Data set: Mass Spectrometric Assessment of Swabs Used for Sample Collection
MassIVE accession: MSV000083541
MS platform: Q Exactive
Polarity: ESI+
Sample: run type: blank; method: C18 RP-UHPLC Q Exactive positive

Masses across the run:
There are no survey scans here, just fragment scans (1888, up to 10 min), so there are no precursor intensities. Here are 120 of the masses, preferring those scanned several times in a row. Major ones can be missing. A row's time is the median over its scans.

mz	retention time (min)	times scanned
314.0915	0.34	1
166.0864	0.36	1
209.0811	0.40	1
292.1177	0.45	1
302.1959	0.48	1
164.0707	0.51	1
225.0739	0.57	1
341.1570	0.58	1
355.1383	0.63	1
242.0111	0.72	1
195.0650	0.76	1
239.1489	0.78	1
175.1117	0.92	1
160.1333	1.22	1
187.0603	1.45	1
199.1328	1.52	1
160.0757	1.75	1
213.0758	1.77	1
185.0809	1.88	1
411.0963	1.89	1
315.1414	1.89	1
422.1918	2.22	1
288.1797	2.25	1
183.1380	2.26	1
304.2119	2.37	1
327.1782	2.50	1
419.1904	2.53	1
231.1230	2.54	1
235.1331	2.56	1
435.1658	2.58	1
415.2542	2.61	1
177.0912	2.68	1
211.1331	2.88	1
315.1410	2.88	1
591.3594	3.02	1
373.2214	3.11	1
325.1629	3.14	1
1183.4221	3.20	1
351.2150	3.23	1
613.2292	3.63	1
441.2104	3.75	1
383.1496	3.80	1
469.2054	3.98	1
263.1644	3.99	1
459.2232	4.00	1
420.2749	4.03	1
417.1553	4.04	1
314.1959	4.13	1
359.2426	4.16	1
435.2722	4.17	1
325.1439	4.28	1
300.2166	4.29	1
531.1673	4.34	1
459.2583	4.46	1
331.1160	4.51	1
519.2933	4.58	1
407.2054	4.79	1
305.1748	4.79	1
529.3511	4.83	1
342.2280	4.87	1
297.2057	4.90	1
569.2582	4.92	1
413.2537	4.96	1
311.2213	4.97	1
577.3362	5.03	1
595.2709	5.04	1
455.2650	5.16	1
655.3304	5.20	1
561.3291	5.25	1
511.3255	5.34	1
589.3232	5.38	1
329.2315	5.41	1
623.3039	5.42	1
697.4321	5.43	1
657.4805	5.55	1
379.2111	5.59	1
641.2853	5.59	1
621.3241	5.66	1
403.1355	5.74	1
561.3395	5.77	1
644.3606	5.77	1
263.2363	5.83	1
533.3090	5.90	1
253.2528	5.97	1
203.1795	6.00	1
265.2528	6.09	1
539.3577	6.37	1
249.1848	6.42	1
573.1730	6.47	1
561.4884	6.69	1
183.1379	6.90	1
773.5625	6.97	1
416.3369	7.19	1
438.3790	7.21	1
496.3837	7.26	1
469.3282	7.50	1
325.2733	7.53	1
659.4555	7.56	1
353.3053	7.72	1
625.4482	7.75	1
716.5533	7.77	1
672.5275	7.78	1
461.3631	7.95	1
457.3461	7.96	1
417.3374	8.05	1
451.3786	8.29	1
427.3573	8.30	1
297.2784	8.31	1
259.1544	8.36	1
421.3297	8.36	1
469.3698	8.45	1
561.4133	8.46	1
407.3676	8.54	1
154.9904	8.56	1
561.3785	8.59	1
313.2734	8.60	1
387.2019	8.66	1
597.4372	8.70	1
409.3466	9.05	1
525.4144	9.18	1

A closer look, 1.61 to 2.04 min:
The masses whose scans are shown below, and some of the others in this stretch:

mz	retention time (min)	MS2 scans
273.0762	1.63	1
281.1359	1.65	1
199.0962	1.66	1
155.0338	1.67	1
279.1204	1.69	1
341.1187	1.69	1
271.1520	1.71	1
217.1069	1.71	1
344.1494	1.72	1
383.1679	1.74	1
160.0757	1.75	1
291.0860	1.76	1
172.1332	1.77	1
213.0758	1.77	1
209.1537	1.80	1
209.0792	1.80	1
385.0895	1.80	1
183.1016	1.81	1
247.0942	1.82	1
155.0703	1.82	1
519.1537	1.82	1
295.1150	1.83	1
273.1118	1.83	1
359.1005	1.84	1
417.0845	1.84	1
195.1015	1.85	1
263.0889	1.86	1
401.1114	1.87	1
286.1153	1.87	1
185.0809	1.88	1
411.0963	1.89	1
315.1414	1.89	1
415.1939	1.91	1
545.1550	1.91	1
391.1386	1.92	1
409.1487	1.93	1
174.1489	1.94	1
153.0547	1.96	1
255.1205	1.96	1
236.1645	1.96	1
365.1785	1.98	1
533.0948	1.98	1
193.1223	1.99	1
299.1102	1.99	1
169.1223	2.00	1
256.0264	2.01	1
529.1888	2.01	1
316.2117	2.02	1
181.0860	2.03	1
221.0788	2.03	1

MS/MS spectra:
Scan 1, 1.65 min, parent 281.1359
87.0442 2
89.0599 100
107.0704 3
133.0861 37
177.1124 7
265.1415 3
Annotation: Best ion formula, uncertain: C13H22NaO5+. Another ion of the same compound would help confirm this. Estimated probability 0.75.
Annotated peaks:
  177.1124 = C8H17O4+
  89.0599 = C4H9O2+

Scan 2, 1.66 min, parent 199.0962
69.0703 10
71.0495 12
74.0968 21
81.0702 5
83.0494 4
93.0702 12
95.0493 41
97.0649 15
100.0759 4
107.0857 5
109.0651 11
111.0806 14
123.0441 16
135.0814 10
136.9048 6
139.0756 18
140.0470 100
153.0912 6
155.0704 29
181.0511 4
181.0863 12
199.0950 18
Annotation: Likely formula C10H14O4 ([M+H]+, ion C10H15O4+). A better scan would help confirm this. Estimated probability 0.78.
Annotated peaks:
  199.0950 = C10H15O4+ precursor
  181.0863 = C10H13O3+ (H2O lost)
  155.0704 = C8H11O3+ (C2H4O lost)
  153.0912 = C9H13O2+ (CH2O2 lost)
  140.0470 = C7H8O3+•
  139.0756 = C8H11O2+ (C2H4O2 lost)
  123.0441 = C7H7O2+ (C3H8O2 lost)
  111.0806 = C7H11O+ (C3H4O3 lost)
  109.0651 = C7H9O+ (C3H6O3 lost)
  107.0857 = C8H11+ (C2H4O4 lost)
  97.0649 = C6H9O+
  95.0493 = C6H7O+
  93.0702 = C7H9+
  83.0494 = C5H7O+
  81.0702 = C6H9+
  71.0495 = C4H7O+
  69.0703 = C5H9+

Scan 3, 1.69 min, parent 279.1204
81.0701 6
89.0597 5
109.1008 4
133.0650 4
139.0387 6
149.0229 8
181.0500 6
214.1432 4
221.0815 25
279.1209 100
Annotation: Best ion formula, uncertain: C13H20NaO5+. Another ion of the same compound would help confirm this. Estimated probability 0.88.
Annotated peaks:
  279.1209 = C13H20NaO5+ precursor
  181.0500 = C9H9O4+
  149.0229 = C8H5O3+
  139.0387 = C7H7O3+
  133.0650 = C9H9O+
  109.1008 = C8H13+
  89.0597 = C4H9O2+
  81.0701 = C6H9+

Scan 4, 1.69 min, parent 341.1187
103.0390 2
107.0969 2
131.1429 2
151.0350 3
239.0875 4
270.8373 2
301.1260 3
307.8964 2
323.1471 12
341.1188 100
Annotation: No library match. No confident formula. By mass alone: 131.1429 C8H19O+, 103.0390 C4H7O3+.

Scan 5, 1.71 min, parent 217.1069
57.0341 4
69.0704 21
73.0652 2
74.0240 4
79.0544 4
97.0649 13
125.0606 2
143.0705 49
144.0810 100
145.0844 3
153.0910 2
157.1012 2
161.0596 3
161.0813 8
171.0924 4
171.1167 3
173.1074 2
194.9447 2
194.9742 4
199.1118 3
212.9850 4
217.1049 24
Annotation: Best ion formula, uncertain: C10H17O5+. Another ion of the same compound would help confirm this.

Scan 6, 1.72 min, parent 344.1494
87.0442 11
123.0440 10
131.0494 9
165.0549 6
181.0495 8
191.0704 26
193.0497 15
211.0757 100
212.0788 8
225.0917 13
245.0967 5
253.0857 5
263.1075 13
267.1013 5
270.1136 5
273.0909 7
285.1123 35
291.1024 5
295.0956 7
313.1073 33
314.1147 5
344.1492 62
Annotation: Probably not a sample metabolite as such: calcium adduct ion, CaC13H26N3O5+. Estimated probability 0.55.

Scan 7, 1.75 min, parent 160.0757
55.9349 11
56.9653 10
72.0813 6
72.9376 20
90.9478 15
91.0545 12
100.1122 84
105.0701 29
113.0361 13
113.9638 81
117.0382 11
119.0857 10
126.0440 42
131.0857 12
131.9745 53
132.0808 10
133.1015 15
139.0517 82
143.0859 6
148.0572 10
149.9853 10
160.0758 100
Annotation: Best ion formula, uncertain: C10H10NO+. Some main peaks are unassigned, so the spectrum may be mixed.

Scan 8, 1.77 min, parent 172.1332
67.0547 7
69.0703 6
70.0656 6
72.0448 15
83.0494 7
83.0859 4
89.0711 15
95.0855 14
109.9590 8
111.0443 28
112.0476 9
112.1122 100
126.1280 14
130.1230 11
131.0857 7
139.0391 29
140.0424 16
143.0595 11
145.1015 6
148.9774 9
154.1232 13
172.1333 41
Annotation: The ion is C9H18NO2+. Estimated probability 0.97.
Annotated peaks:
  172.1333 = C9H18NO2+ precursor
  154.1232 = C9H16NO+ (H2O lost)
  130.1230 = C7H16NO+ (C2H2O lost)
  126.1280 = C8H16N+ (CH2O2 lost)
  112.1122 = C7H14N+ (C2H4O2 lost)
  95.0855 = C7H11+ (C2H7NO2 lost)
  83.0494 = C5H7O+ (C4H11NO lost)
  72.0448 = C3H6NO+
  70.0656 = C4H8N+
  69.0703 = C5H9+
  67.0547 = C5H7+

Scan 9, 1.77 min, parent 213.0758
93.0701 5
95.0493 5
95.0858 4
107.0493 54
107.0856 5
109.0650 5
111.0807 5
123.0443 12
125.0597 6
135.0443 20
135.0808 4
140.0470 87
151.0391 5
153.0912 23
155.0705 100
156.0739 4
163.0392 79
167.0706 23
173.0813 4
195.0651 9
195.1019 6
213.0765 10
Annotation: [M+H]+ of C10H12O5, probably Danielone, COc1cc(C(=O)CO)cc(OC)c1O. Estimated probability 0.74. Class: Organooxygen compounds.
Annotated peaks:
  213.0765 = C10H13O5+ precursor
  195.0651 = C10H11O4+ (H2O lost)
  167.0706 = C9H11O3+ (CH2O2 lost)
  163.0392 = C9H7O3+
  155.0705 = C8H11O3+ (piece *c1cc(OC)c(O)c(OC)c1)
  151.0391 = C8H7O3+ (C2H6O2 lost)
  140.0470 = C7H8O3+•
  135.0443 = C8H7O2+ methylenedioxybenzyl or methoxybenzoyl
  125.0597 = C7H9O2+ (C3H4O3 lost)
  123.0443 = C7H7O2+ (C3H6O3 lost)
  111.0807 = C7H11O+
  109.0650 = C7H9O+
  107.0856 = C8H11+
  107.0493 = C7H7O+
  95.0858 = C7H11+
  95.0493 = C6H7O+
  93.0701 = C7H9+
Chance of each structure for C10H12O5 [M+H]+:
  Danielone, COc1cc(C(=O)CO)cc(OC)c1O 0.74
  other 0.26

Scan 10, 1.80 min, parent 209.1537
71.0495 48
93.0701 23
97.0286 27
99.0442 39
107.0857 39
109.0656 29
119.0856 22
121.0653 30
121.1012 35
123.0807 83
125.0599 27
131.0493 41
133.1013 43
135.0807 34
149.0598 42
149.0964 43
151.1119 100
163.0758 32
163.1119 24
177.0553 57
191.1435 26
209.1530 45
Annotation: Likely formula C13H20O2 ([M+H]+, ion C13H21O2+). Estimated probability 0.74.
Annotated peaks:
  209.1530 = C13H21O2+ precursor
  191.1435 = C13H19O+ (H2O lost)
  163.1119 = C11H15O+ (C2H6O lost)
  151.1119 = C10H15O+ (C3H6O lost)
  149.0964 = C10H13O+ (C3H8O lost)
  125.0599 = C7H9O2+ (C6H12 lost)
  121.0653 = C8H9O+ (C5H12O lost)
  119.0856 = C9H11+ (C4H10O2 lost)
  109.0656 = C7H9O+
  107.0857 = C8H11+
  99.0442 = C5H7O2+
  97.0286 = C5H5O2+
  93.0701 = C7H9+
  71.0495 = C4H7O+
Chance of each structure for C13H20O2 [M+H]+:
  CC(=O)C=CC12OC1(C)CCCC2(C)C 0.10
  3,5,5-trimethyl-4-(3-oxobutyl)cyclohex-2-en-1-one, CC(=O)CCC1C(C)=CC(=O)CC1(C)C 0.09
  other 0.81

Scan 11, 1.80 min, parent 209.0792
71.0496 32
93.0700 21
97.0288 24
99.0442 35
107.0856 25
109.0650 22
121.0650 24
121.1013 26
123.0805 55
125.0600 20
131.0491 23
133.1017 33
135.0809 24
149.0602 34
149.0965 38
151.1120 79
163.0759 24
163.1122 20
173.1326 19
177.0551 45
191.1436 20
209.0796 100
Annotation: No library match. No confident formula. By mass alone: 125.0600 C7H9O2+, 121.0650 C8H9O+, 109.0650 C7H9O+, 107.0856 C8H11+, 99.0442 C5H7O2+, 97.0288 C5H5O2+, 93.0700 C7H9+, 71.0496 C4H7O+.

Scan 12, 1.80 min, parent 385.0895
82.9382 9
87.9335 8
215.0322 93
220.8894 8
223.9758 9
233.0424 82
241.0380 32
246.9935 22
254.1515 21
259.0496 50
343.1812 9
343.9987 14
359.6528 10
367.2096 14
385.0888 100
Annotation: Best ion formula, uncertain: C18H18NaO8+. Estimated probability 0.78.
Annotated peaks:
  385.0888 = C18H18NaO8+ precursor
  233.0424 = C10H10NaO5+
  215.0322 = C10H8NaO4+

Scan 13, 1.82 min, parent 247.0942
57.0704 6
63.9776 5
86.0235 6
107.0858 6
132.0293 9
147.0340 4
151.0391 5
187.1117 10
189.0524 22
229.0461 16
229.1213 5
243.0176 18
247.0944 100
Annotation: Likely formula C12H16O4 ([M+Na]+, ion C12H16NaO4+).

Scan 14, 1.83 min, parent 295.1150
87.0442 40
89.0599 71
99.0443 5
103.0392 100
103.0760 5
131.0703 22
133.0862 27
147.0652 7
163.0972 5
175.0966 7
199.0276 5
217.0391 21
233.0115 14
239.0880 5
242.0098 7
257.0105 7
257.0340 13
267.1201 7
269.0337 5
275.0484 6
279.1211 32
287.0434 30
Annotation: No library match. No confident formula. By mass alone: 103.0760 C5H11O2+, 103.0392 C4H7O3+, 89.0599 C4H9O2+, 87.0442 C4H7O2+.

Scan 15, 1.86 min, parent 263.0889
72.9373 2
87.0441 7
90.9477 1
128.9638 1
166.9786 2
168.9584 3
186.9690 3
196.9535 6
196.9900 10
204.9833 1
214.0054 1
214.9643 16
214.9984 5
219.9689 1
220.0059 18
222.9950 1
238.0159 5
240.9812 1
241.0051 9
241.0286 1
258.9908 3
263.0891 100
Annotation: The ion is C12H16NaO5+. Another ion of the same compound would help confirm this.

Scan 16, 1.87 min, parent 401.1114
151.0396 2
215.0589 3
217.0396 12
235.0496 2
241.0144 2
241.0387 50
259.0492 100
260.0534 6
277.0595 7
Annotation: Reads as metal adduct ion. Estimated probability 0.57.

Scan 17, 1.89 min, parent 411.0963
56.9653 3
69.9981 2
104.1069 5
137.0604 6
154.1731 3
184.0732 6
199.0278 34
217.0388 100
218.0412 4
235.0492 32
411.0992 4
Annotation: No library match. Ranked ion formulas (unconfirmed): C16H19N4O7S+ 0.32. By mass alone: 137.0604 C8H9O2+.

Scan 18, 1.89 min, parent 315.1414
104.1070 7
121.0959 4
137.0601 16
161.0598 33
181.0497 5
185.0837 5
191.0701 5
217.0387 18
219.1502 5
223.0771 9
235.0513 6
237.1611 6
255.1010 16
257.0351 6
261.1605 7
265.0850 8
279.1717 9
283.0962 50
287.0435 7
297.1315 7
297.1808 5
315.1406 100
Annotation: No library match. No confident formula. Losses from the precursor: H2O to 297.1315. By mass alone: 104.1070 C5H14NO+.

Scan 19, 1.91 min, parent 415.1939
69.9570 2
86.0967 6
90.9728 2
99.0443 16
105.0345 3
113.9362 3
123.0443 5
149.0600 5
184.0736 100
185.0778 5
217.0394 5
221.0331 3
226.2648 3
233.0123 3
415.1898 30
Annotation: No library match. No confident formula. By mass alone: 99.0443 C5H7O2+, 86.0967 C5H12N+.

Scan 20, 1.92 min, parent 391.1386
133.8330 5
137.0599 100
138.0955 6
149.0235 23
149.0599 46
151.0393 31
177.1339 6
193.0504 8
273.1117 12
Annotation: Best ion formula, uncertain: C20H23O8+. Estimated probability 0.83.
Annotated peaks:
  273.1117 = C16H17O4+
  193.0504 = C10H9O4+
  151.0393 = C8H7O3+
  149.0599 = C9H9O2+
  149.0235 = C8H5O3+
  137.0599 = C8H9O2+

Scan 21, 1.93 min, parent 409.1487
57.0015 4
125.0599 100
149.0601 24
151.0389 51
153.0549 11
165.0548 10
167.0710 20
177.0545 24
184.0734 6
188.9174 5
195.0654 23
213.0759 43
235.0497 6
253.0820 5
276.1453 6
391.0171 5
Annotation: Likely formula C20H24O9 ([M+H]+, ion C20H25O9+). Estimated probability 0.85.
Annotated peaks:
  213.0759 = C10H13O5+
  195.0654 = C10H11O4+
  177.0545 = C10H9O3+
  167.0710 = C9H11O3+
  165.0548 = C9H9O3+
  153.0549 = C8H9O3+
  151.0389 = C8H7O3+
  149.0601 = C9H9O2+
  125.0599 = C7H9O2+
Chance of each structure for C20H24O9 [M+H]+:
  COc1cc(C(=O)C(CO)Oc2ccc(C(O)C(O)CO)cc2OC)ccc1O (in silico) 0.08
  COc1cc(C(O)C(CO)Oc2c(OC)cc(C(=O)CO)cc2OC)ccc1O 0.03
  other 0.89

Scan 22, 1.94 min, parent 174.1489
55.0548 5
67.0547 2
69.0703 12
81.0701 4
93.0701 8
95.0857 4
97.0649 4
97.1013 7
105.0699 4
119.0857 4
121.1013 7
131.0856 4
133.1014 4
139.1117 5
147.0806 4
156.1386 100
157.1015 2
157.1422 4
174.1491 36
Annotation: Tentatively 9-aminononanoic acid, NCCCCCCCCC(=O)O (C9H19NO2, [M+H]+). Estimated probability 0.66.
Annotated peaks:
  174.1491 = C9H20NO2+ precursor
  156.1386 = C9H18NO+ (H2O lost)
  139.1117 = C9H15O+ (H2O + NH3 lost)
  97.1013 = C7H13+ (C2H7NO2 lost)
  97.0649 = C6H9O+
  93.0701 = C7H9+
  81.0701 = C6H9+
  69.0703 = C5H9+
  55.0548 = C4H7+
Chance of each structure for C9H19NO2 [M+H]+:
  9-aminononanoic acid, NCCCCCCCCC(=O)O 0.66
  other 0.34

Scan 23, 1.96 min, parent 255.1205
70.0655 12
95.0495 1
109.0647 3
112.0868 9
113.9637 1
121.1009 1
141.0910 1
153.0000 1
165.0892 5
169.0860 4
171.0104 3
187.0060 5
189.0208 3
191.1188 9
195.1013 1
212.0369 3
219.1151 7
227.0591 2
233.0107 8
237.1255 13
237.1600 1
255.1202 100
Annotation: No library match. No confident formula. By mass alone: 112.0868 C5H10N3+, 70.0655 C4H8N+.

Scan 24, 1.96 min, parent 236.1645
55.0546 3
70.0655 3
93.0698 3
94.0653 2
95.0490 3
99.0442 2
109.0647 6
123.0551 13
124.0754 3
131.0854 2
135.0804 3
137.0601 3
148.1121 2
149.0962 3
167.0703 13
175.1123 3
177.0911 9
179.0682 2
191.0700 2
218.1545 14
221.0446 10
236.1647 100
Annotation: Likely formula C14H21NO2 ([M+H]+, ion C14H22NO2+). Estimated probability 0.83.
Annotated peaks:
  236.1647 = C14H22NO2+ precursor
  218.1545 = C14H20NO+ (H2O lost)
  177.0911 = C11H13O2+ (C3H9N lost)
  175.1123 = C12H15O+ (C2H7NO lost)
  149.0962 = C10H13O+ (C4H9NO lost)
  148.1121 = C10H14N+ (C4H8O2 lost)
  137.0601 = C8H9O2+ (C6H13N lost)
  131.0854 = C10H11+
  124.0754 = C7H10NO+
  109.0647 = C7H9O+
  99.0442 = C5H7O2+
  95.0490 = C6H7O+
  94.0653 = C6H8N+
  93.0698 = C7H9+
  70.0655 = C4H8N+
  55.0546 = C4H7+
Chance of each structure for C14H21NO2 [M+H]+:
  N,O-Didesmethyltramadol, CNCC1CCCCC1(O)c1cccc(O)c1 0.15
  CN(C)C12CCCC(C1)C1=C(CCCC1=O)O2 0.13
  7-ethyl-1-azatricyclo[6.4.1.04,13]tridecane-6,12-dione, CCC1C(=O)CC2CCN3C(=O)CCCC1C23 0.09
  11-methyl-5-azatricyclo[8.4.0.01,5]tetradecane-6,12-dione, CC1C(=O)CCC23CCCN2C(=O)CCCC13 0.04
  other 0.59

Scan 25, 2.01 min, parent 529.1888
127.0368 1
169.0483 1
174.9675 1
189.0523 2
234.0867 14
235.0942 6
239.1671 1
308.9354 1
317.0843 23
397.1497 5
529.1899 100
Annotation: Likely formula C22H34O13 ([M+Na]+, ion C22H34NaO13+). Estimated probability 0.97. Class: Organooxygen compounds.
Annotated peaks:
  529.1899 = C22H34NaO13+ precursor
  317.0843 = C11H18NaO9+
  235.0942 = C11H16NaO4+
  234.0867 = C11H15NaO4+•
  189.0523 = C9H10NaO3+
  169.0483 = C6H10NaO4+
  127.0368 = C4H8NaO3+

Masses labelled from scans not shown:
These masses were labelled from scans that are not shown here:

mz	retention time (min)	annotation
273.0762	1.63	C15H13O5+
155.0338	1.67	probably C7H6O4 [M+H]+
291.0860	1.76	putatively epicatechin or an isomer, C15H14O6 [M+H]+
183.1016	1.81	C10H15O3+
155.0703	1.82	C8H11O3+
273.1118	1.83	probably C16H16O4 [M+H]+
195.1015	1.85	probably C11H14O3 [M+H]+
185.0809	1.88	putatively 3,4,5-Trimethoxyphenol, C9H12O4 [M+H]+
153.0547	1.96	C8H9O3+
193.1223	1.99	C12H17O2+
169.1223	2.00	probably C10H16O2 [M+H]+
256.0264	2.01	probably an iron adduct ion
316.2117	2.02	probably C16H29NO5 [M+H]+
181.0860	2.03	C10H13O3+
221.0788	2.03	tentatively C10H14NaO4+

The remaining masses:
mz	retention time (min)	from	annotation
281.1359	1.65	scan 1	tentatively C13H22NaO5+
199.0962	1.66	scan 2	probably C10H14O4 [M+H]+
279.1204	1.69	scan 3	tentatively C13H20NaO5+
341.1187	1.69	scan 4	unassigned
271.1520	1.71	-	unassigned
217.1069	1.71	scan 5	tentatively C10H17O5+
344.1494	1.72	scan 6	probably a calcium adduct ion
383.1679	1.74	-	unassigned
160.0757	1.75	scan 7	tentatively C10H10NO+ (the spectrum may be mixed)
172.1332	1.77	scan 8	C9H18NO2+
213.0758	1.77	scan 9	likely Danielone, C10H12O5 [M+H]+
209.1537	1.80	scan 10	probably C13H20O2 [M+H]+
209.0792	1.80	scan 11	unassigned
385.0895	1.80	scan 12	tentatively C18H18NaO8+
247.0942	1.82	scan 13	probably C12H16O4 [M+Na]+
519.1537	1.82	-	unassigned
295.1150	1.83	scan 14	unassigned
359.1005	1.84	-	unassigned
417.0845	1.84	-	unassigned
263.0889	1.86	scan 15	probably C12H16NaO5+
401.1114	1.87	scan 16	probably a metal adduct ion
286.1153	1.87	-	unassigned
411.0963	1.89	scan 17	unassigned
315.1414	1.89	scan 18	unassigned
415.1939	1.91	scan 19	unassigned
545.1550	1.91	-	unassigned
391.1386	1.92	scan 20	tentatively C20H23O8+
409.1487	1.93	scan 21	probably C20H24O9 [M+H]+
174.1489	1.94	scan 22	tentatively 9-aminononanoic acid, C9H19NO2 [M+H]+
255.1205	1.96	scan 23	unassigned
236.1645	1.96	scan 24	probably C14H21NO2 [M+H]+
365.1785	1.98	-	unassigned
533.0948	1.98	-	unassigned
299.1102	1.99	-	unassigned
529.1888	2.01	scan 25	probably C22H34O13 [M+Na]+